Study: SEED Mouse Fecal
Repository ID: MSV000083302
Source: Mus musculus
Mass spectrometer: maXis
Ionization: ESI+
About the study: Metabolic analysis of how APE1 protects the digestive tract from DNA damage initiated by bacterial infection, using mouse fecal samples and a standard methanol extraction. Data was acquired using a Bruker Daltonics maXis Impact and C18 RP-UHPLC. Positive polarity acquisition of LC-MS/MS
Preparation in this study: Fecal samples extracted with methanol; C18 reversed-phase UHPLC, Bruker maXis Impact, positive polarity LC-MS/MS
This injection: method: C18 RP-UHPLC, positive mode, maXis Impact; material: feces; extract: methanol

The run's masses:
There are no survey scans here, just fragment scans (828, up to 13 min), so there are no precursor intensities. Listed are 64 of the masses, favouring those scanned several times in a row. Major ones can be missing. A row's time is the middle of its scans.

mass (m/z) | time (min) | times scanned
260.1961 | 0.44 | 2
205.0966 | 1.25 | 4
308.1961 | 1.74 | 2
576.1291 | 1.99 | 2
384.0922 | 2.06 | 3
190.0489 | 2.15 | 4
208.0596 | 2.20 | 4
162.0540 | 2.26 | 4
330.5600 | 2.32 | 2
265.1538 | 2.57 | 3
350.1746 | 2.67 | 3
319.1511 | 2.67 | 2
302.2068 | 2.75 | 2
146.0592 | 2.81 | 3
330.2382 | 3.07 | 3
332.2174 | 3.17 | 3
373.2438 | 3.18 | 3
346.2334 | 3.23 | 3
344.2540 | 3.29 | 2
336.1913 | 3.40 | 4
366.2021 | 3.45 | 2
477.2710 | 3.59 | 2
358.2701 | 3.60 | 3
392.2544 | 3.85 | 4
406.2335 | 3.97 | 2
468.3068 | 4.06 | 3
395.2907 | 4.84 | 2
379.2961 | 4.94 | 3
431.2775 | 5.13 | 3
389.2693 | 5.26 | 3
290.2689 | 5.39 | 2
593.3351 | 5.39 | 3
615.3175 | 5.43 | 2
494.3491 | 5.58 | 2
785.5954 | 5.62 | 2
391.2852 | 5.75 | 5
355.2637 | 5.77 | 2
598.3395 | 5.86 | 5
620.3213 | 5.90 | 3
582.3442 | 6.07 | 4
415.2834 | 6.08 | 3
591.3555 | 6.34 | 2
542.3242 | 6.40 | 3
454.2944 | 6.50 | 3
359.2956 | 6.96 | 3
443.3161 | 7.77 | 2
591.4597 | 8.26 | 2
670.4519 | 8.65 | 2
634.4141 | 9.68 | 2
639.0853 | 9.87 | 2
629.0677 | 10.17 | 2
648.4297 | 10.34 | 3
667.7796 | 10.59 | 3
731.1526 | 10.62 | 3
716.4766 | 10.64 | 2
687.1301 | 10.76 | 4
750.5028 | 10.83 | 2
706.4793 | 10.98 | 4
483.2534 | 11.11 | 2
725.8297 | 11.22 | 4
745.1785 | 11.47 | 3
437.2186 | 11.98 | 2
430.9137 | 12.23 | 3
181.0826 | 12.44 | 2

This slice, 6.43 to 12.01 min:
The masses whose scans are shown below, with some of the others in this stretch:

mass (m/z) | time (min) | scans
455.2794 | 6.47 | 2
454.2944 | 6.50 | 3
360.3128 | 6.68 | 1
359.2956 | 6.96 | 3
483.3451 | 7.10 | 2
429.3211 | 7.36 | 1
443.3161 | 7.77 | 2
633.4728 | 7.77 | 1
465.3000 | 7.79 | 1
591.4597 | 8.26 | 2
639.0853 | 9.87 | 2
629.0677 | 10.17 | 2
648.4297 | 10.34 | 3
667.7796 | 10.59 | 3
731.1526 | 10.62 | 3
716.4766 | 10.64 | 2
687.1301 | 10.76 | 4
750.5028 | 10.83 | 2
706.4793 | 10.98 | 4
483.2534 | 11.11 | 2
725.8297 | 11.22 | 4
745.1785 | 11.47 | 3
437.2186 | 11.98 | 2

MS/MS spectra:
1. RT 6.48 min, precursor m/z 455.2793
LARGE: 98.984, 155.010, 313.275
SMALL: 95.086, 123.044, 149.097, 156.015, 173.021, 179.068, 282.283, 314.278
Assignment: Ion C21H44O8P+, likely [M+H]+ of C21H43O8P; structure open. (p = 0.89). Likely class: Glycerophospholipids. A better scan would help confirm this.
Ranked candidates for C21H43O8P [M+H]+:
- CCCCCCCCCCCCCCCC(=O)OCC(O)COP(=O)(O)OCCO (in silico), p=14%
- CCCCCCCCCCCCCC(=O)OCC(O)COP(=O)(O)OCC(O)CC, p=6%
- CCCCCCCCCCCCCCCC(=O)OCC(COP(=O)(O)O)OCCO, p=4%
- other, p=76%

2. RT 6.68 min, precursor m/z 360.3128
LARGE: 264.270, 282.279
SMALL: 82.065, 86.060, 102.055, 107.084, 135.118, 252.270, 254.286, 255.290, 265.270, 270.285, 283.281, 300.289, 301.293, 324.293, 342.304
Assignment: Precursor loses C2H4O2 to 300.289. Tentatively the lipid Cer 20:0;O3 (C20H41NO4, [M+H]+). (p = 0.68)

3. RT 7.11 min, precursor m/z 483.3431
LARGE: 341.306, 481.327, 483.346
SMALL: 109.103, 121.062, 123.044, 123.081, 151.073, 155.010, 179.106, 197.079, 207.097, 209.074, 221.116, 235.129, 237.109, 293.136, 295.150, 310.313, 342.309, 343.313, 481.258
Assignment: Ranked ion formulas (unconfirmed): C26H47N2O6+ 0.26.

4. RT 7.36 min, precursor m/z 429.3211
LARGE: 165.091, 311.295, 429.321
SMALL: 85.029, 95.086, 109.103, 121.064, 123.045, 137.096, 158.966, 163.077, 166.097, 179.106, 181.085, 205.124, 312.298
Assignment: Low-mass fragments fit 95.086 C7H11+, 85.029 C4H5O2+. Ranked ion formulas (unconfirmed): C24H45O6+ 0.63. If right, neutral C24H44O6, [M+H]+.

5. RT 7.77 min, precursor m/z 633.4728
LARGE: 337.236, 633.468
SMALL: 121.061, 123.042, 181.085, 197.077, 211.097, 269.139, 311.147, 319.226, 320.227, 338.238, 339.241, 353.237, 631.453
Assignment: Best ion formula, uncertain: C36H66NaO7+. (p = 0.71).
Ranked candidates for C36H66O7 [M+Na]+:
- CCCCCC=CCC(O)C(O)CCCCCCCC(=O)OC(CCCCCCCC(=O)O)C(O)CC=CCCCCC (in silico), p=6%
- CCCCCC=CCC(O)C(O)CCCCCCCC(=O)OC(CC=CCCCCC)C(O)CCCCCCCC(=O)O (in silico), p=3%
- CCCCCCC(O)CC=CCCCCCCC(O)C(=O)OC(CCCCCCC=CCC(O)CCCCCC)C(=O)O (in silico), p=3%
- other, p=88%

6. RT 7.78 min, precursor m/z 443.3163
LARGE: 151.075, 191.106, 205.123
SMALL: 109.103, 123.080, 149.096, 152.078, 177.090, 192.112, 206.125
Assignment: [M+H]+ of C28H42O4; a weak lead is CC(=CCCC1(C)CCc2c(C)c(O)cc(C)c2O1)CCC=C(C)CCCC(C)C(=O)O or something close to it. (p = 0.52). Likely class: Prenol lipids.
Ranked candidates for C28H42O4 [M+H]+:
- CC(=CCCC1(C)CCc2c(C)c(O)cc(C)c2O1)CCC=C(C)CCCC(C)C(=O)O, p=8%
- COc1cc(C)c2c(c1)CCC(C)(CCC=C(C)CCC=C(C)CCCC(C)C(=O)O)O2, p=8%
- CC(=CCCC1(C)CCc2cc(O)c(C)c(C)c2O1)CCC=C(C)CCCC(C)C(=O)O (in silico), p=7%
- COC(=O)C(C)CCCC(C)=CCCC(C)=CCCC1(C)CCc2cc(O)cc(C)c2O1, p=4%
- other, p=73%

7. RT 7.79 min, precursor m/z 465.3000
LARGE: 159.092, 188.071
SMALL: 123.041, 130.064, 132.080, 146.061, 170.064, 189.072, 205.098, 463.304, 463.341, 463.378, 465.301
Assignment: Appears at about the same time as scan 6, and the two masses fit one molecule, C28H42O4, as [M+H]+ there and [M+Na]+ here. The ion is then C28H42NaO4+.

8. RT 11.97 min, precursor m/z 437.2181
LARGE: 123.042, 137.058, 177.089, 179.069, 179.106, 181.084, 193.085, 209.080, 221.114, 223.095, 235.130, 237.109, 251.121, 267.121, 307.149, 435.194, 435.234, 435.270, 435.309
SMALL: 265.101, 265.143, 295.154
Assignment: Ion C21H34NaO8+, likely [M+Na]+ of C21H34O8; structure open. A better scan would help confirm this. (p = 0.82)

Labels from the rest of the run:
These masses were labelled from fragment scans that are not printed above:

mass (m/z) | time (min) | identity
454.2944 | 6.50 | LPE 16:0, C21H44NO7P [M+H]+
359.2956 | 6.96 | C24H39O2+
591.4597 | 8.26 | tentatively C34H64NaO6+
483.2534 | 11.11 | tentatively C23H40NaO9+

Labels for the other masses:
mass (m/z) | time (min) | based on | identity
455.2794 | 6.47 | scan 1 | probably C21H43O8P [M+H]+
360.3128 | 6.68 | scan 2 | tentatively Cer 20:0;O3, C20H41NO4 [M+H]+
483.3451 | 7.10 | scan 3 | unknown
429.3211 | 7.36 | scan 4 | unknown
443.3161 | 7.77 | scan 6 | tentatively CC(=CCCC1(C)CCc2c(C)c(O)cc(C)c2O1)CCC=C(C)CCCC(C)C(=O)O or an isomer, C28H42O4 [M+H]+
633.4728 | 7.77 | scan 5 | tentatively C36H66NaO7+
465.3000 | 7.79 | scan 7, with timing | probably [M+Na]+ of the molecule that gives 443.3161 (C28H42O4)
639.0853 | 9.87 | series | likely a PEG-type polymer or detergent, one of a series with steps of C2H4O
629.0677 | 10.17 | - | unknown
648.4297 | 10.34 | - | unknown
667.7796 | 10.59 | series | likely a PEG-type polymer or detergent, one of a series with steps of C2H4O
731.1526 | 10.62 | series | likely a PEG-type polymer or detergent, one of a series with steps of C2H4O
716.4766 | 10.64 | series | likely a PEG-type polymer or detergent, one of a series with steps of C2H4O
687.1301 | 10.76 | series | likely a PEG-type polymer or detergent, one of a series with steps of C2H4O
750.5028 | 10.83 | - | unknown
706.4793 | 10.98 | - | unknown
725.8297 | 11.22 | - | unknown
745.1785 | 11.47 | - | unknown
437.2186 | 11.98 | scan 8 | probably C21H34O8 [M+Na]+

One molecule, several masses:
- At 7.77 min, 2 masses probably come from one molecule, tentatively CC(=CCCC1(C)CCc2c(C)c(O)cc(C)c2O1)CCC=C(C)CCCC(C)C(=O)O or an isomer (C28H42O4): 443.3161 [M+H]+ and 465.3000 [M+Na]+.